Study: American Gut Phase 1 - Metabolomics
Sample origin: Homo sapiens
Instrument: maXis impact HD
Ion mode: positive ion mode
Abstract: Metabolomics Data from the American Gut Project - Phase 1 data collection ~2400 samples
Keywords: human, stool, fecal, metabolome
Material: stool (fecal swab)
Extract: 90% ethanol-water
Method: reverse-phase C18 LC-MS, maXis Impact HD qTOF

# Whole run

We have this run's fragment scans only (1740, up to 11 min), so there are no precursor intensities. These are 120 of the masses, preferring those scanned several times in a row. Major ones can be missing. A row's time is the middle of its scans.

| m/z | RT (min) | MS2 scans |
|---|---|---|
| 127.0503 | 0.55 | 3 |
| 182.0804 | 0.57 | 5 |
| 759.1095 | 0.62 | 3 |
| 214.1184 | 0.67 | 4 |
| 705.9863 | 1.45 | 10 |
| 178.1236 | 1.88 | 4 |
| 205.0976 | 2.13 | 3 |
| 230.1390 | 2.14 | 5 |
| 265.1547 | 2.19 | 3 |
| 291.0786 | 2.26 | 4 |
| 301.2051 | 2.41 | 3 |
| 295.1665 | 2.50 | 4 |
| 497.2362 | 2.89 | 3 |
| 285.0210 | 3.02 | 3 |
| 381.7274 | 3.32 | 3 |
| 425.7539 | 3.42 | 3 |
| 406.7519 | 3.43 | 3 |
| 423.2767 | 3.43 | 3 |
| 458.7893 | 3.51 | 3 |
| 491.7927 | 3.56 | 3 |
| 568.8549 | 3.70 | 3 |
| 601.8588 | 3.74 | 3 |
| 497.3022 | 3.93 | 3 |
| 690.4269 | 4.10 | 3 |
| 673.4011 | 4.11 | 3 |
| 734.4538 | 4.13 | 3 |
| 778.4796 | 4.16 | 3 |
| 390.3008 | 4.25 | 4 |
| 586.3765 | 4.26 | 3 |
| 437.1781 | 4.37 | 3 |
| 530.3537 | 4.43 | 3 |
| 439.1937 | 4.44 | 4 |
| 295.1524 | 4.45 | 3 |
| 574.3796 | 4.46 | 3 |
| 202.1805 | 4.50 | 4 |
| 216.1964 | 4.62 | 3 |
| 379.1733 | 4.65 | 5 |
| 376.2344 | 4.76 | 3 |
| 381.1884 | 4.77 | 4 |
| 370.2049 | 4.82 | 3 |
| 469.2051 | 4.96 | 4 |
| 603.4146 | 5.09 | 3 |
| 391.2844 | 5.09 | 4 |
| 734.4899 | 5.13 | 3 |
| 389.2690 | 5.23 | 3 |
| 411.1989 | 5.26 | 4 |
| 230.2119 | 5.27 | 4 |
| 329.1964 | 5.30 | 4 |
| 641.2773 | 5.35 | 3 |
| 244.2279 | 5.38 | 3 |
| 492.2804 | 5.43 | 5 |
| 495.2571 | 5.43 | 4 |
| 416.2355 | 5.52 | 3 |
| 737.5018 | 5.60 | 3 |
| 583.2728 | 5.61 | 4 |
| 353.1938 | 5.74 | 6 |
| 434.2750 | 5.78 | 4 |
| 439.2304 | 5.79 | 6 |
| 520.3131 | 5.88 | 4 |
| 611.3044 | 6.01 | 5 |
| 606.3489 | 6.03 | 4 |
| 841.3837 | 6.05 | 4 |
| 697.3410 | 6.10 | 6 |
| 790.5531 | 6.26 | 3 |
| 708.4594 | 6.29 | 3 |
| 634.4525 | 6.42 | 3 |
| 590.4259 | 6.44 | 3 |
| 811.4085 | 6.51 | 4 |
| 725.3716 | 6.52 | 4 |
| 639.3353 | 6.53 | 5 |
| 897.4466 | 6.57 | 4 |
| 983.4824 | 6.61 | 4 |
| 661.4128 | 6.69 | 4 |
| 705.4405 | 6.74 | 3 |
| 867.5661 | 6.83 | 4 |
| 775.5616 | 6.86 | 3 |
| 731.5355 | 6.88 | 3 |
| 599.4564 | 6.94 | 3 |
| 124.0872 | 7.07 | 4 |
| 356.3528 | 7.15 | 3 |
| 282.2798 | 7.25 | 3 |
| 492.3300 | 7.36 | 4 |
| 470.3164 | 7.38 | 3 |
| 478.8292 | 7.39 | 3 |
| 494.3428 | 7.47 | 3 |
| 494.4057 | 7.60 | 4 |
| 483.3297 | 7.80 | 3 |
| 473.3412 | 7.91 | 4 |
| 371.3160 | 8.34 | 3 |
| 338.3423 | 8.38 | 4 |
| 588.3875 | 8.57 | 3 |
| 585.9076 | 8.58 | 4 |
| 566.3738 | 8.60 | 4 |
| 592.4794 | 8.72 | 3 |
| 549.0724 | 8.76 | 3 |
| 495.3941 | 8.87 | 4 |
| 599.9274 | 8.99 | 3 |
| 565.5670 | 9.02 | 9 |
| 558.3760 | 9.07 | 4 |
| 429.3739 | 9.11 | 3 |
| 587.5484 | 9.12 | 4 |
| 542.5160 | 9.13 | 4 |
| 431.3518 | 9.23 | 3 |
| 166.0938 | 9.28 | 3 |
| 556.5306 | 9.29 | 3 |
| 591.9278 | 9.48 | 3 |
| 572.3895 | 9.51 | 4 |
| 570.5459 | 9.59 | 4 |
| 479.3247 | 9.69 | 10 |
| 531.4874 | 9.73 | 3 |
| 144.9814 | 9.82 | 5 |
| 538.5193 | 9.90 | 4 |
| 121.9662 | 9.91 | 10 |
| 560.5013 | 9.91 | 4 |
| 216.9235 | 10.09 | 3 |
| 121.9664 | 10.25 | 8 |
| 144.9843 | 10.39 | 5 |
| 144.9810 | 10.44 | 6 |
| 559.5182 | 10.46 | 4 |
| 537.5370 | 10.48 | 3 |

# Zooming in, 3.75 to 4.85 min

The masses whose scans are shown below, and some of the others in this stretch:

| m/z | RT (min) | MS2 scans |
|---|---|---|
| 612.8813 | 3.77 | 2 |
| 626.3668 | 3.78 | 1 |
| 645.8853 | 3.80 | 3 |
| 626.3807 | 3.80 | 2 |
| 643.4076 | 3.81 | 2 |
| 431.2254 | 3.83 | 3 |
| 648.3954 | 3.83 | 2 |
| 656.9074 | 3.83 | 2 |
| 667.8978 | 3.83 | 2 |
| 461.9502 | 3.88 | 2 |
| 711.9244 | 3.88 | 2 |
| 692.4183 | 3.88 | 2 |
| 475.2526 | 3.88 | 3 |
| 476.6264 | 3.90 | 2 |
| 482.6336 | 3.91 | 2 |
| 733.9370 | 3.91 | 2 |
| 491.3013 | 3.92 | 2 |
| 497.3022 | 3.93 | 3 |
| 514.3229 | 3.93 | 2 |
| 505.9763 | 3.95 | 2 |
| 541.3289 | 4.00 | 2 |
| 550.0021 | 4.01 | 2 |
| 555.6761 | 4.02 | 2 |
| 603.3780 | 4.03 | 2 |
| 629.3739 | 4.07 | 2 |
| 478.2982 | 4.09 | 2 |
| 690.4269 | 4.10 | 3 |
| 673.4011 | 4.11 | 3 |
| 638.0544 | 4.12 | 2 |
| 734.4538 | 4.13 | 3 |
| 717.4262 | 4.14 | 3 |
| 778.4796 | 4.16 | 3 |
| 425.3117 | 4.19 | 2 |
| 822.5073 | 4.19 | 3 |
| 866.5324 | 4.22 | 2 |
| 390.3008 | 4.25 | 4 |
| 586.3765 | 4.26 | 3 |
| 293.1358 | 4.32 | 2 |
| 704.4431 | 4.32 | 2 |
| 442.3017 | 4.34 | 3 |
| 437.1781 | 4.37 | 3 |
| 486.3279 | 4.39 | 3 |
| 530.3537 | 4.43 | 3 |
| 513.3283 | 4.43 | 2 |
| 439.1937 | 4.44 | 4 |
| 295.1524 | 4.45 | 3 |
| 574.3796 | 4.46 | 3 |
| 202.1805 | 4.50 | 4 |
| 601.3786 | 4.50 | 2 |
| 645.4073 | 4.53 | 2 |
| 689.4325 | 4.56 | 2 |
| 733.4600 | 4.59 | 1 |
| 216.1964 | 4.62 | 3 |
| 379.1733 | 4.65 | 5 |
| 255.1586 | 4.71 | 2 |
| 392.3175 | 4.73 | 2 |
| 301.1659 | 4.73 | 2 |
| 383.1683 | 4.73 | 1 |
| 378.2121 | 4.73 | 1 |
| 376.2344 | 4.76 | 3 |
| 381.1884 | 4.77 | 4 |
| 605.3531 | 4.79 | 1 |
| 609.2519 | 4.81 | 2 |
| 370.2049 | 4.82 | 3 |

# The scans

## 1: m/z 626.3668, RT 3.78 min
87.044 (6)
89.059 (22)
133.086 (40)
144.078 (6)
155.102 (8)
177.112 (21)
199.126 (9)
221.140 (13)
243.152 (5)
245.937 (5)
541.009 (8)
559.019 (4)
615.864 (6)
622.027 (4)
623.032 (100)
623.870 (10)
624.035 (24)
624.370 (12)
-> Small ions: 89.059 C4H9O2+, 87.044 C4H7O2+.

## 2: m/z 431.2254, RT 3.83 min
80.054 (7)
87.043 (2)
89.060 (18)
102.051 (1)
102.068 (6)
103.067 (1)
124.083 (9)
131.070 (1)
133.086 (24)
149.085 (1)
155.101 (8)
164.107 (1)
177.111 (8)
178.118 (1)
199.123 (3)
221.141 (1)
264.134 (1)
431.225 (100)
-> Small ions: 89.060 C4H9O2+, 87.043 C4H7O2+.

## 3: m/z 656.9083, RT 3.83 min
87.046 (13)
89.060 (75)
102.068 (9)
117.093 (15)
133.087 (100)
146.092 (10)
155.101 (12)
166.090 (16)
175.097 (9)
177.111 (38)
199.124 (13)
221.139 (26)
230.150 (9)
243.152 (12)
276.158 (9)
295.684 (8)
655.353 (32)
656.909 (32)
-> Small ions: 146.092 C5H12N3O2+, 89.060 C4H9O2+.

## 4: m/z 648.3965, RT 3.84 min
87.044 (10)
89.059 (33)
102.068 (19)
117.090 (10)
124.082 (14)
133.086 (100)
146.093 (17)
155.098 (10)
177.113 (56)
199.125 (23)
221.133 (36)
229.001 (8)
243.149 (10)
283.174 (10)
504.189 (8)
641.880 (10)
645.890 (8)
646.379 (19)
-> Ion formula probably C32H58NO12+. A better scan would help confirm this. Estimated probability 0.79.
Peak formulas, by exact mass:
- 87.044: C4H7O2+
- 89.059: C4H9O2+
- 117.090: C6H13O2+
- 221.133: C17H17+
- 283.174: C12H27O7+

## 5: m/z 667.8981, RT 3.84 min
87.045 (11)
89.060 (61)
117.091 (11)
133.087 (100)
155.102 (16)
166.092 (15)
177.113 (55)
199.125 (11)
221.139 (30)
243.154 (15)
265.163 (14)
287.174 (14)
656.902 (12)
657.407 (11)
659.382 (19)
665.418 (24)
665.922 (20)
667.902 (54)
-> Small ions: 117.091 C6H13O2+, 89.060 C4H9O2+, 87.045 C4H7O2+.

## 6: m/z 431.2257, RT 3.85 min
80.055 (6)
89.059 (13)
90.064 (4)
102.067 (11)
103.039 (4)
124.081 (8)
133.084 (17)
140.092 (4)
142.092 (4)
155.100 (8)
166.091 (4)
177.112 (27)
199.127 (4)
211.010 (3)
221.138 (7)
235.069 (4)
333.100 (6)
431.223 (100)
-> Small ions: 140.092 C5H10N5+, 103.039 C4H7O3+, 89.059 C4H9O2+.

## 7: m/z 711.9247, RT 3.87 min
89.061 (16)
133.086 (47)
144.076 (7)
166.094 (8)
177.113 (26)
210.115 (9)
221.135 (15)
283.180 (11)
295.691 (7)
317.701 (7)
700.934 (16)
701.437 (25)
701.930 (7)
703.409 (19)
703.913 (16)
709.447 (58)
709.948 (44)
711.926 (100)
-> Small ions: 144.076 C5H10N3O2+.

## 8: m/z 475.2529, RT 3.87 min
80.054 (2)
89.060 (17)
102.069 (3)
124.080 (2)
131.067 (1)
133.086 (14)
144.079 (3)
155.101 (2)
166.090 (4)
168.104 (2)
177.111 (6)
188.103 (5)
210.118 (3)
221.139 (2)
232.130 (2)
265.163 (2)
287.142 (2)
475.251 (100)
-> Small ions: 89.060 C4H9O2+.

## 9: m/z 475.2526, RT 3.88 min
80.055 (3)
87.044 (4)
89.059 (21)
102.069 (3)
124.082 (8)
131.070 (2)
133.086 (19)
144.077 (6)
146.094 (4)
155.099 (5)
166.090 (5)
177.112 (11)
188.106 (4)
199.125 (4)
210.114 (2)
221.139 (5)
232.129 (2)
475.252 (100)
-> Ion formula probably C21H40NaO10+. This ion alone may not settle the call. Estimated probability 0.68.
Peak formulas, by exact mass:
- 87.044: C4H7O2+
- 89.059: C4H9O2+
- 131.070: C6H11O3+
- 177.112: C8H17O4+
- 221.139: C10H21O5+
- 475.252: C21H40NaO10+ precursor

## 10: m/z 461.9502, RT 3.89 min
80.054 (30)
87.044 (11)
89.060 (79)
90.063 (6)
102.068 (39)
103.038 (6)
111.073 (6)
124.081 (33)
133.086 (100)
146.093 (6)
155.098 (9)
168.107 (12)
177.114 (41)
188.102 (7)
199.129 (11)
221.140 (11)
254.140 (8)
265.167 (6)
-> Small ions: 103.038 C4H7O3+, 89.060 C4H9O2+, 87.044 C4H7O2+.

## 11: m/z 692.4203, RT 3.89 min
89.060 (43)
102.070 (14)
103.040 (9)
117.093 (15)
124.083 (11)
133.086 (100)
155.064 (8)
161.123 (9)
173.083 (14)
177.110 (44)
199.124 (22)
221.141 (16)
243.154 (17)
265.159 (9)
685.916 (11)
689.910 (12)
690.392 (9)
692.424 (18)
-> Ion formula probably C34H62NO13+. Estimated probability 0.71.
Peak formulas, by exact mass:
- 89.060: C4H9O2+
- 173.083: C11H11NO+•
- 221.141: C13H19NO2+•
- 265.159: C19H21O+
- 692.424: C34H62NO13+ precursor

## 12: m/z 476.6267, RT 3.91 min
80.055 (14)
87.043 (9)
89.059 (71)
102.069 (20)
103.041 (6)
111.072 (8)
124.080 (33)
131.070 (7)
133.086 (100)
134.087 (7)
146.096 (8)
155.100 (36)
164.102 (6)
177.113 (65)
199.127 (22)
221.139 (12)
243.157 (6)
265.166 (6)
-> Small ions: 146.096 C10H12N+, 89.059 C4H9O2+, 87.043 C4H7O2+.

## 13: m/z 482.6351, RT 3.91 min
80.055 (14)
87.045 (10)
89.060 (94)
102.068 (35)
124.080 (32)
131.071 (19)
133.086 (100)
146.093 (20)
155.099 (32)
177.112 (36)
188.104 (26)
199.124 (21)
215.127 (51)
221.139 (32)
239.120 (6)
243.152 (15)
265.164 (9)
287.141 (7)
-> Small ions: 89.060 C4H9O2+, 87.045 C4H7O2+.

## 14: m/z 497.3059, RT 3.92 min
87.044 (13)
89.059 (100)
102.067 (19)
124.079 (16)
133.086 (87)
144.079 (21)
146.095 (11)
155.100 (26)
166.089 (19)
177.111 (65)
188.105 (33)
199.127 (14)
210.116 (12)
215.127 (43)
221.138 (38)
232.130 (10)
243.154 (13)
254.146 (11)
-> Small ions: 89.059 C4H9O2+, 87.044 C4H7O2+.

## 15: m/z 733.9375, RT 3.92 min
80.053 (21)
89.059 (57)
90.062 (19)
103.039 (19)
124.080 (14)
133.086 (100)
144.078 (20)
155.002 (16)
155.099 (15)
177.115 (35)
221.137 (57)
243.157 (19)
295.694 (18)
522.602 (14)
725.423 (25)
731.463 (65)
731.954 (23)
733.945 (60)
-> Small ions: 103.039 C4H7O3+, 89.059 C4H9O2+.

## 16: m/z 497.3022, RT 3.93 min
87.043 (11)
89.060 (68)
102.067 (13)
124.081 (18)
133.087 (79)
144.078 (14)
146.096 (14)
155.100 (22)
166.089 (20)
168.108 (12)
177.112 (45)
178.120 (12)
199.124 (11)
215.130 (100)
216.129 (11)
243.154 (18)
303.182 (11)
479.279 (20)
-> Small ions: 146.096 C10H12N+, 89.060 C4H9O2+, 87.043 C4H7O2+.

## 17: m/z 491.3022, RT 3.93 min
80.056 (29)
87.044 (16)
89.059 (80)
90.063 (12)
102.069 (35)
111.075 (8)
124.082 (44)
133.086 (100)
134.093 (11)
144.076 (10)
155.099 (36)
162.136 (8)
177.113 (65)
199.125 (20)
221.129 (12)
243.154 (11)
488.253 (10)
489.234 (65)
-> Small ions: 144.076 C5H10N3O2+, 89.059 C4H9O2+, 87.044 C4H7O2+.

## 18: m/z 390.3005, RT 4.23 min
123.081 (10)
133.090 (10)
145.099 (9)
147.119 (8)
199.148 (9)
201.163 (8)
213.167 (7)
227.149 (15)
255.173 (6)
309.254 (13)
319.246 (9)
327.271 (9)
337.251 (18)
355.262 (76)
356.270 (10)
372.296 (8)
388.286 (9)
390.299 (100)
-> Ion formula C24H40NO3+; adduct and structure open. Estimated probability 0.99.
Peak formulas, by exact mass:
- 123.081: C8H11O+
- 199.148: C15H19+ loss of C9H21NO3
- 201.163: C15H21+ loss of C9H19NO3
- 337.251: C24H33O+ loss of 2 H2O + NH3
- 355.262: C24H35O2+ loss of H2O + NH3
- 356.270: C24H36O2+•
- 390.299: C24H40NO3+ precursor

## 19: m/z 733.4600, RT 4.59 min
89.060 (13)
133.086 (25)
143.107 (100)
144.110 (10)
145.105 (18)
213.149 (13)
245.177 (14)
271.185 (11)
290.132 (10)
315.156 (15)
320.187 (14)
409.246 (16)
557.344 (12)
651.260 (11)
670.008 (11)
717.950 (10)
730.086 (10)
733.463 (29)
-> Small ions: 143.107 C8H15O2+, 89.060 C4H9O2+.

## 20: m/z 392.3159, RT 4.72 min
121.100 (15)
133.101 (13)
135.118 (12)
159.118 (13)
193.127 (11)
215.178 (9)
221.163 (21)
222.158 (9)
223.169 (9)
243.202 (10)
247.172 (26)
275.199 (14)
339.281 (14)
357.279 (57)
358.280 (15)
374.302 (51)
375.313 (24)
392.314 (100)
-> Ion formula C24H42NO3+; adduct and structure open.

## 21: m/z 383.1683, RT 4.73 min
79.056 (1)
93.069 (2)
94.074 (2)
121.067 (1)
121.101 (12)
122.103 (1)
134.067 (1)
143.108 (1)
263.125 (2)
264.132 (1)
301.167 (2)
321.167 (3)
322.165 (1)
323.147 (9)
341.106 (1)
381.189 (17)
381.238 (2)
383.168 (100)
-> Ion formula probably C17H28NaO8+. A better scan would help confirm this. Estimated probability 0.83.
Peak formulas, by exact mass:
- 93.069: C7H9+
- 121.101: C9H13+
- 263.125: C13H20NaO4+ loss of C4H8O4
- 321.167: C16H26NaO5+ loss of CH2O3
- 323.147: C15H24NaO6+ loss of C2H4O2
- 383.168: C17H28NaO8+ precursor

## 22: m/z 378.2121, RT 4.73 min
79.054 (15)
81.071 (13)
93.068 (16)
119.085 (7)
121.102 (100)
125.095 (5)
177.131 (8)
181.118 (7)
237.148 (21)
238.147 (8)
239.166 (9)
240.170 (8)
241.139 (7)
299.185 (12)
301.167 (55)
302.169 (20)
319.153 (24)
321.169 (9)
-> Ion formula C17H32NO8+; adduct and structure open. A better scan would help confirm this.

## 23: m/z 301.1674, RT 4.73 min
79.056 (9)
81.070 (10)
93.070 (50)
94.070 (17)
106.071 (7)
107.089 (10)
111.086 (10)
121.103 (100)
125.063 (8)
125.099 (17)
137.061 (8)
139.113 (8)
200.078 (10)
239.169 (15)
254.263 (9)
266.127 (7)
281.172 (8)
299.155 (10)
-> Neutral losses: C6H12O6 to 121.103. Small ions: 93.070 C7H9+, 81.070 C6H9+.

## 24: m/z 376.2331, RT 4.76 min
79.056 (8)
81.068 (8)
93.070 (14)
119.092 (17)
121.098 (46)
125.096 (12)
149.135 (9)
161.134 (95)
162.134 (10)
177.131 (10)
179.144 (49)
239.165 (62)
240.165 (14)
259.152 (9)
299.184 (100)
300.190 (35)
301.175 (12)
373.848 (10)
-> Ion formula C18H34NO7+; adduct and structure open. A better scan would help confirm this.

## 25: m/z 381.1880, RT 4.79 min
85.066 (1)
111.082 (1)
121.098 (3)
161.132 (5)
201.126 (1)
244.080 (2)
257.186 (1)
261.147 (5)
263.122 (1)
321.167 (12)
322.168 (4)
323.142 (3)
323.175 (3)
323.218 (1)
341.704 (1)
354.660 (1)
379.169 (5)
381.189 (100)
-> Ion formula probably C18H30NaO7+. Estimated probability 0.80.
Peak formulas, by exact mass:
- 161.132: C12H17+
- 201.126: C12H18NaO+ loss of C6H12O6
- 257.186: C16H26NaO+ loss of C2H4O6
- 321.167: C16H26NaO5+ loss of C2H4O2
- 381.189: C18H30NaO7+ precursor

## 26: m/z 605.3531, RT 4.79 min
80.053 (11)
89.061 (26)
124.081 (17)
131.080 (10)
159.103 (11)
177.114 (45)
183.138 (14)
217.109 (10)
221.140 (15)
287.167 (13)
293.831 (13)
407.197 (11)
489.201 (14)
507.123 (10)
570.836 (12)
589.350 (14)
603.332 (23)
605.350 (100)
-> Small ions: 131.080 C5H11N2O2+.

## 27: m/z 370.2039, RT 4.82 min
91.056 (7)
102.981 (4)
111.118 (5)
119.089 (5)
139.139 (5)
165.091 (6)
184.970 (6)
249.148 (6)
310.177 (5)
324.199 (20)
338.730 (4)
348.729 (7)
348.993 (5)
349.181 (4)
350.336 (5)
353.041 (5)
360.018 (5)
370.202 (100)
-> Ion formula probably C19H32NO4S+. A better scan would help confirm this.

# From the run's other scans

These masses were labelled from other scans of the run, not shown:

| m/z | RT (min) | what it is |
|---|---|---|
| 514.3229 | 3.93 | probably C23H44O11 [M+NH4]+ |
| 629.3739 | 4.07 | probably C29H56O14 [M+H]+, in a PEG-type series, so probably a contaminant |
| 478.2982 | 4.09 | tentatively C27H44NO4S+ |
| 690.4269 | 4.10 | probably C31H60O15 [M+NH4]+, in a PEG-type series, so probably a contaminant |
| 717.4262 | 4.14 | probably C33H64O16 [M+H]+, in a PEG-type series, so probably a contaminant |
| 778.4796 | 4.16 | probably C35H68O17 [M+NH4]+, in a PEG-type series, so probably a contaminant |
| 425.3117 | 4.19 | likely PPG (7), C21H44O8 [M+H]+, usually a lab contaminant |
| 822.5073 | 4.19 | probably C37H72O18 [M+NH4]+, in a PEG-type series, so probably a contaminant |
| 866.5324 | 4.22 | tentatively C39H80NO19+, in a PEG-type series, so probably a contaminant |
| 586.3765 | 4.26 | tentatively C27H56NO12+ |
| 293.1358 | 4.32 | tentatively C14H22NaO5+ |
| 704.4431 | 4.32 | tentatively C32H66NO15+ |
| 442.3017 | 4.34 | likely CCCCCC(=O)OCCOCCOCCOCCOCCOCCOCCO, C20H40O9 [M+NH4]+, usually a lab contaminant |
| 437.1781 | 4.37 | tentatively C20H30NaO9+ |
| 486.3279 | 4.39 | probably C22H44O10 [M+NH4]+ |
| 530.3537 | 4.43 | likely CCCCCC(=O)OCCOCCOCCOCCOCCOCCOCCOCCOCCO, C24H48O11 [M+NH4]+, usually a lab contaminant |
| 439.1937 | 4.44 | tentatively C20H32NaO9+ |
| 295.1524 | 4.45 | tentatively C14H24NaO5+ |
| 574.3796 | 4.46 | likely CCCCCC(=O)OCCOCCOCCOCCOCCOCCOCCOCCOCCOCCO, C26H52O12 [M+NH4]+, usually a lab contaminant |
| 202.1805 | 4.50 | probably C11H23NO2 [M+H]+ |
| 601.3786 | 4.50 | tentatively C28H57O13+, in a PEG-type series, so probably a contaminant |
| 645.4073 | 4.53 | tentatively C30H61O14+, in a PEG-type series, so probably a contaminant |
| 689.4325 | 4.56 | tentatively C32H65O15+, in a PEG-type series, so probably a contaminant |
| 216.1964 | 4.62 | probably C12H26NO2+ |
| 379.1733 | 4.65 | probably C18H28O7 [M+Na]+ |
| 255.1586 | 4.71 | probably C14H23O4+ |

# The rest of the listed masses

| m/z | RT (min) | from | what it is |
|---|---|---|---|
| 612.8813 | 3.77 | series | probably a PEG-type polymer or detergent, one of a series 44.026 Da apart in neutral mass |
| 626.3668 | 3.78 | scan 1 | not assigned |
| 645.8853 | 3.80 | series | probably a PEG-type polymer or detergent, one of a series 44.026 Da apart in neutral mass |
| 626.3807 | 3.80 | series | probably a PEG-type polymer or detergent, one of a series 44.026 Da apart in neutral mass |
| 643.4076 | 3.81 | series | probably a PEG-type polymer or detergent, one of a series 44.026 Da apart in neutral mass |
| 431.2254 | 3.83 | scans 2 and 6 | not assigned |
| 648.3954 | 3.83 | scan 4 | tentatively C32H58NO12+, in a PEG-type series, so probably a contaminant |
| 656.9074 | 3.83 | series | probably a PEG-type polymer or detergent, one of a series 44.026 Da apart in neutral mass |
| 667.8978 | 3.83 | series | probably a PEG-type polymer or detergent, one of a series 44.026 Da apart in neutral mass |
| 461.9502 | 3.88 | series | probably a PEG-type polymer or detergent, one of a series 44.026 Da apart in neutral mass |
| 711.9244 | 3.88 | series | probably a PEG-type polymer or detergent, one of a series 44.026 Da apart in neutral mass |
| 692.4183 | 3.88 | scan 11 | tentatively C34H62NO13+, in a PEG-type series, so probably a contaminant |
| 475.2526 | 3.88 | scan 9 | tentatively C21H40NaO10+ |
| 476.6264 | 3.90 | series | probably a PEG-type polymer or detergent, one of a series 44.026 Da apart in neutral mass |
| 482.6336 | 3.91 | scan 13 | not assigned |
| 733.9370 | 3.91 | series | probably a PEG-type polymer or detergent, one of a series 44.026 Da apart in neutral mass |
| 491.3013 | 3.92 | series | probably a PEG-type polymer or detergent, one of a series 44.026 Da apart in neutral mass |
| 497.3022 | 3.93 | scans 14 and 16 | not assigned |
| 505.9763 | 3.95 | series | probably a PEG-type polymer or detergent, one of a series 44.026 Da apart in neutral mass |
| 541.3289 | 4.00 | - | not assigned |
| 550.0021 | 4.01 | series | probably a PEG-type polymer or detergent, one of a series 44.026 Da apart in neutral mass |
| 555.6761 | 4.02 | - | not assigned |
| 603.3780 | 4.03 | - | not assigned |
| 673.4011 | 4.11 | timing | probably [M+H]+ of the molecule that gives 690.4269 (C31H60O15), in a PEG-type series, so probably a contaminant |
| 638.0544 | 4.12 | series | probably a PEG-type polymer or detergent, one of a series 44.026 Da apart in neutral mass |
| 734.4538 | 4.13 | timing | probably [M+NH4]+ of the molecule that gives 717.4262 (C33H64O16), in a PEG-type series, so probably a contaminant |
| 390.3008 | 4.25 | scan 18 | C24H40NO3+ |
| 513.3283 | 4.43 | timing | probably [M+H]+ of the molecule that gives 530.3537 (likely CCCCCC(=O)OCCOCCOCCOCCOCCOCCOCCOCCOCCO), usually a lab contaminant |
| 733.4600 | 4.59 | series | probably a PEG-type polymer or detergent, one of a series 44.026 Da apart in neutral mass |
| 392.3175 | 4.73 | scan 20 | probably C24H42NO3+ |
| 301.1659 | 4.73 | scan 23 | not assigned |
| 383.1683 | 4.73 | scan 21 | tentatively C17H28NaO8+ |
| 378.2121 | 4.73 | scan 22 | probably C17H32NO8+ |
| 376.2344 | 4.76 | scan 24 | probably C18H34NO7+ |
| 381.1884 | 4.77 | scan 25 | tentatively C18H30NaO7+ |
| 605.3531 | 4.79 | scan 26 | not assigned |
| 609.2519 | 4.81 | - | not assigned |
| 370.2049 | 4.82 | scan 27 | tentatively C19H32NO4S+ |

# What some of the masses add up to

- At 4.10 min, 2 masses probably come from one molecule, C31H60O15, in a PEG-type series, so probably a contaminant: 690.4269 [M+NH4]+ and 673.4011 [M+H]+.
- At 4.14 min, 2 masses probably come from one molecule, C33H64O16, in a PEG-type series, so probably a contaminant: 717.4262 [M+H]+ and 734.4538 [M+NH4]+.
- At 4.43 min, 2 masses probably come from one molecule, likely CCCCCC(=O)OCCOCCOCCOCCOCCOCCOCCOCCOCCO (C24H48O11), usually a lab contaminant: 530.3537 [M+NH4]+ and 513.3283 [M+H]+.